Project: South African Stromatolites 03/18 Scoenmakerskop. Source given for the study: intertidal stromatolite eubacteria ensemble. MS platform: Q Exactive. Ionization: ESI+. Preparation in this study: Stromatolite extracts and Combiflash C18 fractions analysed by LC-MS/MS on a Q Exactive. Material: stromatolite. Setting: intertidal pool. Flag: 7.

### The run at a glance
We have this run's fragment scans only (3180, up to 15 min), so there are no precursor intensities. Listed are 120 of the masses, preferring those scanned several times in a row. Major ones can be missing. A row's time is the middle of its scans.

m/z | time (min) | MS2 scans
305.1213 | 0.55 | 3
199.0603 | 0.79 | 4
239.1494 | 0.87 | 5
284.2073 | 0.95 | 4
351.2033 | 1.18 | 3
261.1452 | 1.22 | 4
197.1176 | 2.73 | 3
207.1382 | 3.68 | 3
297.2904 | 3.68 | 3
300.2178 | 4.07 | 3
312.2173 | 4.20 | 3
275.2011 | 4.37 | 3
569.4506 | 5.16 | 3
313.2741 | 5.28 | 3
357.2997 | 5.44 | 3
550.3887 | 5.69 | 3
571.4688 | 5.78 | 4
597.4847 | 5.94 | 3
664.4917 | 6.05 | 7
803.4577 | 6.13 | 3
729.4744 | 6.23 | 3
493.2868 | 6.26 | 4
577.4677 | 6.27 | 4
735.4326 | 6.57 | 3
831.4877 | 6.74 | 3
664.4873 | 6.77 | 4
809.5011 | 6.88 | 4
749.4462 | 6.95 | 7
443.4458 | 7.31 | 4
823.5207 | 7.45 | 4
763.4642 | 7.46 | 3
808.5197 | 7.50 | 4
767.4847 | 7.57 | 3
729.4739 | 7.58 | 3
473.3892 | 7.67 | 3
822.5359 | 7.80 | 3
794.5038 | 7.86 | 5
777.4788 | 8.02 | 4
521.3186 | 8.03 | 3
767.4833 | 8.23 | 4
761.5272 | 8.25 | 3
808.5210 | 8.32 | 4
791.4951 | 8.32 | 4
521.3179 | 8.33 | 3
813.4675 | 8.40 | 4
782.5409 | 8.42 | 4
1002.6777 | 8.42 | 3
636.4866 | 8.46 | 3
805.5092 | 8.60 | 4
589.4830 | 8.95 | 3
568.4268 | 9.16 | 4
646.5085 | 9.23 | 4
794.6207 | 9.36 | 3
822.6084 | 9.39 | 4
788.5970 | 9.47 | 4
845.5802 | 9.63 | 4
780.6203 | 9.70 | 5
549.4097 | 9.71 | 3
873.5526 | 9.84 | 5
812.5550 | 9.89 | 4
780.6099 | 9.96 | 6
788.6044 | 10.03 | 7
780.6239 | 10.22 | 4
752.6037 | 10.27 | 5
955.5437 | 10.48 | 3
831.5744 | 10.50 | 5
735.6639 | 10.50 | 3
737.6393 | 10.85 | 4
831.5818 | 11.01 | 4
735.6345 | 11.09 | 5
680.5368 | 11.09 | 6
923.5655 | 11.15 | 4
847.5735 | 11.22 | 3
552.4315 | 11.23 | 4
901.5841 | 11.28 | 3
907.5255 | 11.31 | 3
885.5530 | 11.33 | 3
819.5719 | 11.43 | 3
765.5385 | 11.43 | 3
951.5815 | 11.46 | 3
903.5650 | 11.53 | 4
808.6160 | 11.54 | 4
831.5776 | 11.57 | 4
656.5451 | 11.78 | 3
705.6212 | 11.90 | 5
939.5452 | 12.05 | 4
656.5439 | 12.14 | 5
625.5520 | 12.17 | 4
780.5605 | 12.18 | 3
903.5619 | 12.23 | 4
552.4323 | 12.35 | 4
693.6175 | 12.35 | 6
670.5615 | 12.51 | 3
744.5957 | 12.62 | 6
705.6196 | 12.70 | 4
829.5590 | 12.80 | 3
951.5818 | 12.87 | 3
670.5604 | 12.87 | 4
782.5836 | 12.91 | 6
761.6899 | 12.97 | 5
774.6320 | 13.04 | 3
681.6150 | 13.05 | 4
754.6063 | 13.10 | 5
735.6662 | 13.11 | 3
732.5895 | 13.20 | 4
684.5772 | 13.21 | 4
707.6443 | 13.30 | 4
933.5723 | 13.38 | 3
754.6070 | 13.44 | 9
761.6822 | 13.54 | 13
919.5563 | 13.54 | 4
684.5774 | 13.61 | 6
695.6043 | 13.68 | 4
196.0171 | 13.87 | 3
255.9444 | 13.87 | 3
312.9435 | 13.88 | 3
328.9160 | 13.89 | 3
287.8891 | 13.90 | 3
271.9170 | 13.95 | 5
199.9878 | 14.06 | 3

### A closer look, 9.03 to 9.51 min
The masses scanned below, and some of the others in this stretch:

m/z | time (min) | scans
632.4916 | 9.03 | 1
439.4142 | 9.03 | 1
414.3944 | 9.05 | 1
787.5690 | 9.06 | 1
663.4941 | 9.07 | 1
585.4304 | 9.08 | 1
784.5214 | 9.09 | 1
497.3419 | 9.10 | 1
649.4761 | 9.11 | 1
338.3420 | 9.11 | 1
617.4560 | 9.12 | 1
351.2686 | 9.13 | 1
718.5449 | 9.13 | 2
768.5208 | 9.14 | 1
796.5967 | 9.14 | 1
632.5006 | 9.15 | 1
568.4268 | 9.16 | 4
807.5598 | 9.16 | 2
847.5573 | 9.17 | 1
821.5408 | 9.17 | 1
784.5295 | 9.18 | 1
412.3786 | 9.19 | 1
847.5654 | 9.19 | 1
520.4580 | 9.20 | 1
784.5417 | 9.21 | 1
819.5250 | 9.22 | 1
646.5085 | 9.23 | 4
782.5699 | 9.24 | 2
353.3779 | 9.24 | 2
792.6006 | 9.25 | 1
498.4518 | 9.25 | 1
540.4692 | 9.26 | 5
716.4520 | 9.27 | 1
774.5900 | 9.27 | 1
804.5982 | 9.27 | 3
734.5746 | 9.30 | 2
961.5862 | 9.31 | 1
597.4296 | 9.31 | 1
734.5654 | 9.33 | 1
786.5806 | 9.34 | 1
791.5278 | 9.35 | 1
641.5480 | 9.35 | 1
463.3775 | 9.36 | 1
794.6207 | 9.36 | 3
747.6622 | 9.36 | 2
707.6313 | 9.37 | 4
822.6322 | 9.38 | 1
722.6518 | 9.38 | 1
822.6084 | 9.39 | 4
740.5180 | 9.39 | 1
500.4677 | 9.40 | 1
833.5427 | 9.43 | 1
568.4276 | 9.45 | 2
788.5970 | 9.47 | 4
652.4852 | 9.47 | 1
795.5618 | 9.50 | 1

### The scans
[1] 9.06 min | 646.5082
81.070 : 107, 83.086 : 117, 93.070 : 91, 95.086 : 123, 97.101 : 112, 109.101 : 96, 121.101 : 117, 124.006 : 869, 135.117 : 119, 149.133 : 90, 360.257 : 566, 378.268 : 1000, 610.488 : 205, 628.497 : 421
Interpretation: Likely formula C36H71NO6S ([M+H]+, ion C36H72NO6S+).
Assigned peaks:
- 628.497: C36H70NO5S+ (H2O lost)
- 610.488: C36H68NO4S+ (2 H2O lost)
- 378.268: C19H40NO4S+
- 360.257: C19H38NO3S+
- 149.133: C11H17+
- 135.117: C10H15+
- 124.006: C2H6NO3S+
- 121.101: C9H13+
- 109.101: C8H13+
- 97.101: C7H13+
- 95.086: C7H11+
- 93.070: C7H9+
- 83.086: C6H11+
- 81.070: C6H9+
Chance of each structure for C36H71NO6S [M+H]+:
- 15% CC(C)CCCCCCCCCCCC=CC(O)C(CS(=O)(=O)O)NC(=O)CC(O)CCCCCCCCCCCC(C)C (in silico)
- 5% CCCCCCCCCCCCCCC=CC(O)C(CS(=O)(=O)O)NC(=O)C(O)CCCCCCCCCCCCCCC
- 80% not listed

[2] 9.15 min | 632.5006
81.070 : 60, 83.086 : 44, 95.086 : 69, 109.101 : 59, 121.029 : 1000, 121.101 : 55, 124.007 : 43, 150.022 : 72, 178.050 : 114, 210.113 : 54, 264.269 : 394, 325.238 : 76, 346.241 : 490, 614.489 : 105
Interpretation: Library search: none. Formula: undetermined. Mass differences fit H2O to 614.489. Fragments with one fitting formula: 121.101 C9H13+, 109.101 C8H13+, 95.086 C7H11+, 81.070 C6H9+.

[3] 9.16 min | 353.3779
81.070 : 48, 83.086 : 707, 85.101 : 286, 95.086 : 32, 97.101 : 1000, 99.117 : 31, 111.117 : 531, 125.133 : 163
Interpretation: Ion formula C24H49O+; adduct and structure open. Likely class: Fatty Acyls.
Assigned peaks:
- 125.133: C9H17+
- 111.117: C8H15+
- 97.101: C7H13+
- 85.101: C6H13+
- 83.086: C6H11+
- 81.070: C6H9+

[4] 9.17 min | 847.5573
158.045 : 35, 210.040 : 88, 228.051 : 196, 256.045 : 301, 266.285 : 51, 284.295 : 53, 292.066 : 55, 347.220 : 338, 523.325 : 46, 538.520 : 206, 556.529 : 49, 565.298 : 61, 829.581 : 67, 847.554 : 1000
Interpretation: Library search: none. Formula: undetermined.

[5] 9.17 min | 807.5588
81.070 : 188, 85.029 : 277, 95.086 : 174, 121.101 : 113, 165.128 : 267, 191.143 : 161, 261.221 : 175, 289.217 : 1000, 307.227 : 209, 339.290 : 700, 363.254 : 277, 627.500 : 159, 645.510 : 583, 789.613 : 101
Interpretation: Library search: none. Formula: undetermined. Fragments with one fitting formula: 165.128 C11H17O+, 121.101 C9H13+, 95.086 C7H11+, 85.029 C4H5O2+, 81.070 C6H9+.

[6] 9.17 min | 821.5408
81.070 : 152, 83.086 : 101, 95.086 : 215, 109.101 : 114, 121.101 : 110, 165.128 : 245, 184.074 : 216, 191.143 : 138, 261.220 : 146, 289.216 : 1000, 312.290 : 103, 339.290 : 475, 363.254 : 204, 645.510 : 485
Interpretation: Ion formula probably C46H77O12+. Likely class: Macrolides and analogues.
Assigned peaks:
- 645.510: C40H69O6+
- 363.254: C22H35O4+
- 339.290: C21H39O3+
- 289.216: C19H29O2+
- 261.220: C18H29O+
- 191.143: C13H19O+
- 165.128: C11H17O+
- 121.101: C9H13+
- 109.101: C8H13+
- 95.086: C7H11+
- 83.086: C6H11+
- 81.070: C6H9+

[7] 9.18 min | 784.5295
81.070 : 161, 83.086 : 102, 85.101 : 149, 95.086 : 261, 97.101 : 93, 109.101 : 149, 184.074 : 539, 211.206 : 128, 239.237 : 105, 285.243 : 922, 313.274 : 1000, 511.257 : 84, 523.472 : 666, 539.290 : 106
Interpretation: Formula only (level 4): ion C39H78NO12S+; adduct uncertain.
Assigned peaks:
- 539.290: C25H47O10S+
- 523.472: C33H63O4+
- 511.257: C23H43O10S+
- 313.274: C19H37O3+
- 285.243: C17H33O3+
- 239.237: C16H31O+
- 211.206: C14H27O+
- 109.101: C8H13+
- 97.101: C7H13+
- 95.086: C7H11+
- 85.101: C6H13+
- 83.086: C6H11+
- 81.070: C6H9+

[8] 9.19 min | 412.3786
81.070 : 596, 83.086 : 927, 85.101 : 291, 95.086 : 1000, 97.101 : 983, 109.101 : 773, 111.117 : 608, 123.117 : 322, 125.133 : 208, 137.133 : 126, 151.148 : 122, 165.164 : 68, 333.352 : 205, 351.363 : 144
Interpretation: Ion formula C25H50NO3+; adduct and structure open. Likely class: Fatty Acyls.
Assigned peaks:
- 351.363: C24H47O+ (CH3NO2 lost)
- 333.352: C24H45+ (CH5NO3 lost)
- 165.164: C12H21+
- 151.148: C11H19+
- 137.133: C10H17+
- 125.133: C9H17+
- 123.117: C9H15+
- 111.117: C8H15+
- 109.101: C8H13+
- 97.101: C7H13+
- 95.086: C7H11+
- 85.101: C6H13+
- 83.086: C6H11+
- 81.070: C6H9+

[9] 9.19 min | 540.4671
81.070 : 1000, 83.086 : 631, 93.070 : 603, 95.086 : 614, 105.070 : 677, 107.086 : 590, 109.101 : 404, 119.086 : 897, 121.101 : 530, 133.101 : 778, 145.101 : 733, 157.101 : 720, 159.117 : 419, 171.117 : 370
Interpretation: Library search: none. Formula: undetermined. Fragments with one fitting formula: 171.117 C13H15+, 159.117 C12H15+, 157.101 C12H13+, 145.101 C11H13+, 133.101 C10H13+, 121.101 C9H13+, 119.086 C9H11+, 109.101 C8H13+, 107.086 C8H11+, 105.070 C8H9+, 95.086 C7H11+, 93.070 C7H9+, 83.086 C6H11+, 81.070 C6H9+.

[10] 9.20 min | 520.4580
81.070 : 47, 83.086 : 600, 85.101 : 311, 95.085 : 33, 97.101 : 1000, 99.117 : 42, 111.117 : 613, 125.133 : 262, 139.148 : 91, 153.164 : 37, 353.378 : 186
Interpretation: Likely formula C29H58O6 ([M+NH4]+, ion C29H62NO6+).
Assigned peaks:
- 353.378: C24H49O+
- 139.148: C10H19+
- 125.133: C9H17+
- 111.117: C8H15+
- 99.117: C7H15+
- 97.101: C7H13+
- 85.101: C6H13+
- 83.086: C6H11+
- 81.070: C6H9+

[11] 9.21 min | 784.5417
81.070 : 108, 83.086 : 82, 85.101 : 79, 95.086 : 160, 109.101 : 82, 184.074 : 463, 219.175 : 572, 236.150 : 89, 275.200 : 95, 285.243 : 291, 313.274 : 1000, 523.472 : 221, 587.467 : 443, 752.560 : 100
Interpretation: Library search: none. Formula: undetermined. Fragments with one fitting formula: 109.101 C8H13+, 95.086 C7H11+, 85.101 C6H13+, 83.086 C6H11+, 81.070 C6H9+.

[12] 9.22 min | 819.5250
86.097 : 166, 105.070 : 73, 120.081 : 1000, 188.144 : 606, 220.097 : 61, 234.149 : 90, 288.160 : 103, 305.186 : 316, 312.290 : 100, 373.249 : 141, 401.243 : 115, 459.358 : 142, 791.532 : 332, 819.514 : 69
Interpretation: Likely formula C47H70N4O8 ([M+H]+, ion C47H71N4O8+).
Assigned peaks:
- 791.532: C46H71N4O7+ (CO lost)
- 459.358: C28H47N2O3+
- 401.243: C23H33N2O4+
- 373.249: C22H33N2O3+
- 312.290: C19H38NO2+
- 305.186: C17H25N2O3+
- 288.160: C17H22NO3+
- 234.149: C14H20NO2+
- 220.097: C12H14NO3+
- 188.144: C13H18N+
- 120.081: C8H10N+
- 105.070: C8H9+
- 86.097: C5H12N+

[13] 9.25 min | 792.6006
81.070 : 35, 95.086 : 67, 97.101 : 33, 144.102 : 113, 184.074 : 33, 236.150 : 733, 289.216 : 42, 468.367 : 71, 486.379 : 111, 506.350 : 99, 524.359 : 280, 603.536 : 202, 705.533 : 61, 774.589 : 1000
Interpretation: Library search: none. Formula: undetermined. Mass differences fit H2O to 774.589. Fragments with one fitting formula: 144.102 C7H14NO2+, 95.086 C7H11+.

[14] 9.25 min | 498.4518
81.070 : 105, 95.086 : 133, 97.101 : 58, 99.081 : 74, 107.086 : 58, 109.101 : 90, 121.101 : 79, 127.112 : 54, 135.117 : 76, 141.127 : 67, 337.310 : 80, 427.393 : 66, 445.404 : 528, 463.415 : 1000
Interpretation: Likely formula C30H56O4 ([M+NH4]+, ion C30H60NO4+). Likely class: Fatty Acyls.
Assigned peaks:
- 463.415: C30H55O3+ (H2O + NH3 lost)
- 445.404: C30H53O2+ (2 H2O + NH3 lost)
- 427.393: C30H51O+
- 337.310: C22H41O2+
- 141.127: C9H17O+
- 135.117: C10H15+
- 127.112: C8H15O+
- 121.101: C9H13+
- 109.101: C8H13+
- 107.086: C8H11+
- 99.081: C6H11O+
- 97.101: C7H13+
- 95.086: C7H11+
- 81.070: C6H9+
Chance of each structure for C30H56O4 [M+NH4]+:
- 7% CCCCCC(=O)CCCC(=O)CCCCCCCCCCCCCCCCCCCC(=O)O (in silico)
- 3% CCCCCCCCCCCCCCCCC(C)C1OC1CC1CC1CC(O)C(CC)C(=O)O
- 90% not listed

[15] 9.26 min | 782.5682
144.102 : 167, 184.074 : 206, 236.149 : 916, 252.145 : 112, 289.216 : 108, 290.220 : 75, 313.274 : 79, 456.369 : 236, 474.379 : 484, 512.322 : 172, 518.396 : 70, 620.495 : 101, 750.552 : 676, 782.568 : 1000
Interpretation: Ion formula C42H82NNaO8P+; adduct and structure open. Likely class: Glycerophospholipids. A better scan would help confirm this.
Assigned peaks:
- 782.568: precursor
- 313.274: C19H37O3+
- 289.216: C19H29O2+
- 236.149: C10H22NO5+
- 144.102: C7H14NO2+

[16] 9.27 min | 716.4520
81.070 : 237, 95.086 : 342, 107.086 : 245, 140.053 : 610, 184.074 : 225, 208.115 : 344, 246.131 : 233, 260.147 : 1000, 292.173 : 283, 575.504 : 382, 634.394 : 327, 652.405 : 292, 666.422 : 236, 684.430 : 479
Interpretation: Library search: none. Formula: undetermined. Fragments with one fitting formula: 107.086 C8H11+, 95.086 C7H11+, 81.070 C6H9+.

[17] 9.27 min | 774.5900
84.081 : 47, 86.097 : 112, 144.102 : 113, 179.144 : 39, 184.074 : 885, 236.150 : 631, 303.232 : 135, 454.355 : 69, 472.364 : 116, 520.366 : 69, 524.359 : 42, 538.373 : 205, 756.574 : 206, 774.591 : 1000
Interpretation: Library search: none. Formula: undetermined. Fragments with one fitting formula: 86.097 C5H12N+, 84.081 C5H10N+.

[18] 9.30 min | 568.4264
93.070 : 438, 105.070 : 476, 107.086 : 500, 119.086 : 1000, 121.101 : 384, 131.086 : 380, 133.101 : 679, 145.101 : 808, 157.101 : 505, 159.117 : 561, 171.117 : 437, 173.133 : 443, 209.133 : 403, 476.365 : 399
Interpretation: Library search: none. Ranked ion formulas (unconfirmed): C38H54N3O+ 0.14. Fragments with one fitting formula: 173.133 C13H17+, 171.117 C13H15+, 159.117 C12H15+, 157.101 C12H13+, 145.101 C11H13+, 133.101 C10H13+, 131.086 C10H11+, 121.101 C9H13+, 119.086 C9H11+, 107.086 C8H11+, 105.070 C8H9+, 93.070 C7H9+.

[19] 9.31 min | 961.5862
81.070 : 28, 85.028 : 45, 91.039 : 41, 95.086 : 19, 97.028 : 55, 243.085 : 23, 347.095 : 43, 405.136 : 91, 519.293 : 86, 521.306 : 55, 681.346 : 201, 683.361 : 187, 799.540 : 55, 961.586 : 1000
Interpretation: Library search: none. Formula: undetermined. Fragments with one fitting formula: 97.028 C5H5O2+, 95.086 C7H11+, 91.039 C3H7O3+, 85.028 C4H5O2+, 81.070 C6H9+.

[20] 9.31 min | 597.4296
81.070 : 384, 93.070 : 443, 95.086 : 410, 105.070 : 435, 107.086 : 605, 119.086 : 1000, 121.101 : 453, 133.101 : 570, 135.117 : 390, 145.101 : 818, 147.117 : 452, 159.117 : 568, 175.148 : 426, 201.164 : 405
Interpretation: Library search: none. Ranked ion formulas (unconfirmed): C41H57O3+ 0.63; C34H62O6P+ 0.24. If right, neutral C41H56O3, [M+H]+. If C41H57O3+: fragment formulas: 201.164 C15H21+, 175.148 C13H19+, 159.117 C12H15+, 147.117 C11H15+, 145.101 C11H13+, 135.117 C10H15+, 133.101 C10H13+, 121.101 C9H13+, 119.086 C9H11+, 107.086 C8H11+, 105.070 C8H9+, 95.086 C7H11+, 93.070 C7H9+, 81.070 C6H9+.

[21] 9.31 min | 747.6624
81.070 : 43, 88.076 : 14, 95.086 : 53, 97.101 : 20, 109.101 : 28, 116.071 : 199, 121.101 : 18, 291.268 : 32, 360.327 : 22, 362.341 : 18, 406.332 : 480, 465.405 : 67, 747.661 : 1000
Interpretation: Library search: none. Ranked ion formulas (unconfirmed): C46H87N2O5+ 0.36. Fragments with one fitting formula: 116.071 C5H10NO2+, 109.101 C8H13+, 95.086 C7H11+, 81.070 C6H9+.

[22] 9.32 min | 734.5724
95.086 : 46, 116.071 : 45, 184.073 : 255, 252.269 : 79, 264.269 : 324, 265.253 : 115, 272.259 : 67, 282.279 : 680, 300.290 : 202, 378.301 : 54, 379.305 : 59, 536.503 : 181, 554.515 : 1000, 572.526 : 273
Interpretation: Ion formula probably C40H81NO8P+. A better scan would help confirm this.
Assigned peaks:
- 572.526: C34H70NO5+
- 554.515: C34H68NO4+
- 536.503: C34H66NO3+
- 378.301: C23H40NO3+
- 300.290: C18H38NO2+
- 282.279: C18H36NO+
- 272.259: C16H34NO2+
- 265.253: C18H33O+
- 264.269: C18H34N+
- 252.269: C17H34N+
- 184.073: C5H15NO4P+
- 95.086: C7H11+

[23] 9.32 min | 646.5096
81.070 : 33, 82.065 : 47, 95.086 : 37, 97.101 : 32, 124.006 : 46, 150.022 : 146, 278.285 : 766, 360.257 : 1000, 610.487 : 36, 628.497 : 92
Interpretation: Likely formula C36H71NO6S ([M+H]+, ion C36H72NO6S+). Likely class: Fatty Acyls.
Assigned peaks:
- 628.497: C36H70NO5S+ (H2O lost)
- 360.257: C19H38NO3S+
- 278.285: C19H36N+
- 150.022: C4H8NO3S+
- 124.006: C2H6NO3S+
- 82.065: C5H8N+
Chance of each structure for C36H71NO6S [M+H]+:
- 17% CCCCCCCCCCCCCCC=CC(O)C(CS(=O)(=O)O)NC(=O)C(O)CCCCCCCCCCCCCCC
- 16% CC(C)CCCCCCCCCCCC=CC(O)C(CS(=O)(=O)O)NC(=O)CC(O)CCCCCCCCCCCC(C)C (in silico)
- 67% not listed

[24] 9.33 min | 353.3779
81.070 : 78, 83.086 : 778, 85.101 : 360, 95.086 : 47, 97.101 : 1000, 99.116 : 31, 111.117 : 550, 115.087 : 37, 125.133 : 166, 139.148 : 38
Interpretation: Likely formula C24H48O ([M+H]+, ion C24H49O+). Likely class: Fatty Acyls.
Assigned peaks:
- 125.133: C9H17+
- 111.117: C8H15+
- 97.101: C7H13+
- 95.086: C7H11+
- 85.101: C6H13+
- 83.086: C6H11+
- 81.070: C6H9+

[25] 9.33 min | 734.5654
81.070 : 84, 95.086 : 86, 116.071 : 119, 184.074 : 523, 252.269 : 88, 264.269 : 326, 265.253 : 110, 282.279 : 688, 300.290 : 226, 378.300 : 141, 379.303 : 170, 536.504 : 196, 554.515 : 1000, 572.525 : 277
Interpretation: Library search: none. Formula: undetermined. Fragments with one fitting formula: 116.071 C5H10NO2+, 95.086 C7H11+, 81.070 C6H9+.

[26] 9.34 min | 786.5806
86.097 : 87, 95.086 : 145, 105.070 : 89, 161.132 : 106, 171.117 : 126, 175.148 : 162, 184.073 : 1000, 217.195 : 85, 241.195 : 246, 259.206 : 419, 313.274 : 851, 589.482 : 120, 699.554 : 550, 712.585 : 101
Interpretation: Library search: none. Formula: undetermined. Fragments with one fitting formula: 171.117 C13H15+, 161.132 C12H17+, 105.070 C8H9+, 95.086 C7H11+, 86.097 C5H12N+.

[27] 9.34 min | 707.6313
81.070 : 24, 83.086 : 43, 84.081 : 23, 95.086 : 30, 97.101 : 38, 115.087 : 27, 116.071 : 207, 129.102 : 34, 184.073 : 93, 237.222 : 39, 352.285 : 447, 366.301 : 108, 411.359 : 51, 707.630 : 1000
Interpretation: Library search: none. Ranked ion formulas (unconfirmed): C43H83N2O5+ 0.35. Fragments with one fitting formula: 116.071 C5H10NO2+, 115.087 C5H11N2O+, 97.101 C7H13+, 95.086 C7H11+, 84.081 C5H10N+, 83.086 C6H11+, 81.070 C6H9+.

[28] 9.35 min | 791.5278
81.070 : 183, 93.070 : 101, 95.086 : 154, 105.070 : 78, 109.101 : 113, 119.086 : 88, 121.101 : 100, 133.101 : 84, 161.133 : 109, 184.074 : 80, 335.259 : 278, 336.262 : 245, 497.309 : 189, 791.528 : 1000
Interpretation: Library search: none. Formula: undetermined. Fragments with one fitting formula: 161.133 C12H17+, 133.101 C10H13+, 121.101 C9H13+, 119.086 C9H11+, 109.101 C8H13+, 105.070 C8H9+, 95.086 C7H11+, 93.070 C7H9+, 81.070 C6H9+.

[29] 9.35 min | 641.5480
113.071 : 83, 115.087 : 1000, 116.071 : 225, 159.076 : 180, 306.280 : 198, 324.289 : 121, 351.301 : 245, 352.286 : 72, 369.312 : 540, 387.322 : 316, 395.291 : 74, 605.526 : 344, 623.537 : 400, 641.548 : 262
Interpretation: Likely formula C37H72N2O6 ([M+H]+, ion C37H73N2O6+).
Assigned peaks:
- 641.548: precursor
- 623.537: C37H71N2O5+ (H2O lost)
- 605.526: C37H69N2O4+ (2 H2O lost)
- 387.322: C21H43N2O4+
- 369.312: C21H41N2O3+
- 352.286: C21H38NO3+
- 351.301: C21H39N2O2+
- 324.289: C20H38NO2+
- 306.280: C20H36NO+
- 159.076: C6H11N2O3+
- 116.071: C5H10NO2+
- 115.087: C5H11N2O+
- 113.071: C5H9N2O+
Chance of each structure for C37H72N2O6 [M+H]+:
- 9% CCCCCCCCCCCCCC(O)CC(=O)OC(CCCCCCCCCCCCC)CC(=O)NC(CCCN)C(=O)O (in silico)
- 4% CC(C)CCCCCCCCCCC(O)CC(=O)OC(CCCCCCCCCCC(C)C)CC(=O)NC(CCCN)C(=O)O (in silico)
- 87% not listed

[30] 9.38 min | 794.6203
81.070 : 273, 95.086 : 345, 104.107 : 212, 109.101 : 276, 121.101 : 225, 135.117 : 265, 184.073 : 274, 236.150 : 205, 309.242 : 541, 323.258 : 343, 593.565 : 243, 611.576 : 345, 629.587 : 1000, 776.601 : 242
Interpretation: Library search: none. Formula: undetermined. Fragments with one fitting formula: 135.117 C10H15+, 121.101 C9H13+, 109.101 C8H13+, 104.107 C5H14NO+, 95.086 C7H11+, 81.070 C6H9+. Possible markers: 104.107 (choline).

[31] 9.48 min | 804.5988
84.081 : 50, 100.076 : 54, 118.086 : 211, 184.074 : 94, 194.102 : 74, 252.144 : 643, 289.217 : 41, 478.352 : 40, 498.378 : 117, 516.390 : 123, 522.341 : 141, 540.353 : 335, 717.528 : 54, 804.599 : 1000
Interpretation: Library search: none. Formula: undetermined. Fragments with one fitting formula: 118.086 C5H12NO2+, 100.076 C5H10NO+, 84.081 C5H10N+.

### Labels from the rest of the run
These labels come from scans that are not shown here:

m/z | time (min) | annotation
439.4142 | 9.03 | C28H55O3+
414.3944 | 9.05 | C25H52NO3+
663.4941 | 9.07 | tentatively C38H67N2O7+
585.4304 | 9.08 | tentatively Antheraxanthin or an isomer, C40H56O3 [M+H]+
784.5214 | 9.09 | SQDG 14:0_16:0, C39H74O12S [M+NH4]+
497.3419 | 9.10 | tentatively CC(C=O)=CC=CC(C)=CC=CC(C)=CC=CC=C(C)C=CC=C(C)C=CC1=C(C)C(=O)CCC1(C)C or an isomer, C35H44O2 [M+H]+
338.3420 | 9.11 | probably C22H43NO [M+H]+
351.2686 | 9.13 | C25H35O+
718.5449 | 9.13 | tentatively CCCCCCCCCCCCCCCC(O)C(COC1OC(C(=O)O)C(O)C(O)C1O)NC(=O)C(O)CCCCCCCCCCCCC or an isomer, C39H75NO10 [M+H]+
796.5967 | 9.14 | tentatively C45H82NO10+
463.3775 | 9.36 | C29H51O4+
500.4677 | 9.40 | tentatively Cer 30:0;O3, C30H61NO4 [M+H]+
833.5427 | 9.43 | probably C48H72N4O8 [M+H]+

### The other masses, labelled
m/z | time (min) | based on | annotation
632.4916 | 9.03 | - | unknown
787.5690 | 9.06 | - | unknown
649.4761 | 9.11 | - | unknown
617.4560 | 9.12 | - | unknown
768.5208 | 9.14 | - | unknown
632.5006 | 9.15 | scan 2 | unknown
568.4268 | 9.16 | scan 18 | unknown
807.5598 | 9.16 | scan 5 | unknown
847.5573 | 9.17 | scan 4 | unknown
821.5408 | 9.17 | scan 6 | tentatively C46H77O12+
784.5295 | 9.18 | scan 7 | C39H78NO12S+
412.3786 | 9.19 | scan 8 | C25H50NO3+
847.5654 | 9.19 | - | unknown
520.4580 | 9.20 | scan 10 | probably C29H58O6 [M+NH4]+
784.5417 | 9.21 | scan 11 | unknown
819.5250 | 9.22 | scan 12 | probably C47H70N4O8 [M+H]+
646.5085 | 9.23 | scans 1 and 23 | probably C36H71NO6S [M+H]+
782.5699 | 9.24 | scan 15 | probably C42H82NNaO8P+
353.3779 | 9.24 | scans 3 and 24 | probably C24H48O [M+H]+
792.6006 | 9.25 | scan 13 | unknown
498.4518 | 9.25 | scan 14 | probably C30H56O4 [M+NH4]+
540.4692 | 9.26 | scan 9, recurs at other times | unknown (perhaps background, or a peak's tail)
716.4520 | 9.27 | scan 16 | unknown
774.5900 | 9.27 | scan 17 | unknown
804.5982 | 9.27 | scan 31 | unknown
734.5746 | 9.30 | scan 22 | tentatively C40H81NO8P+
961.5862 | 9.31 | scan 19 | unknown
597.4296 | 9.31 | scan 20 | unknown
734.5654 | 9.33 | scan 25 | unknown
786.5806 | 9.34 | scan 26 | unknown
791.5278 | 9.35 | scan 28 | unknown
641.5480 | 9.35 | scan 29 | probably C37H72N2O6 [M+H]+
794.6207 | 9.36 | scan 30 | unknown
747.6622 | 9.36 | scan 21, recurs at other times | unknown (perhaps background, or a peak's tail)
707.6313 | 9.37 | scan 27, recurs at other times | unknown (perhaps background, or a peak's tail)
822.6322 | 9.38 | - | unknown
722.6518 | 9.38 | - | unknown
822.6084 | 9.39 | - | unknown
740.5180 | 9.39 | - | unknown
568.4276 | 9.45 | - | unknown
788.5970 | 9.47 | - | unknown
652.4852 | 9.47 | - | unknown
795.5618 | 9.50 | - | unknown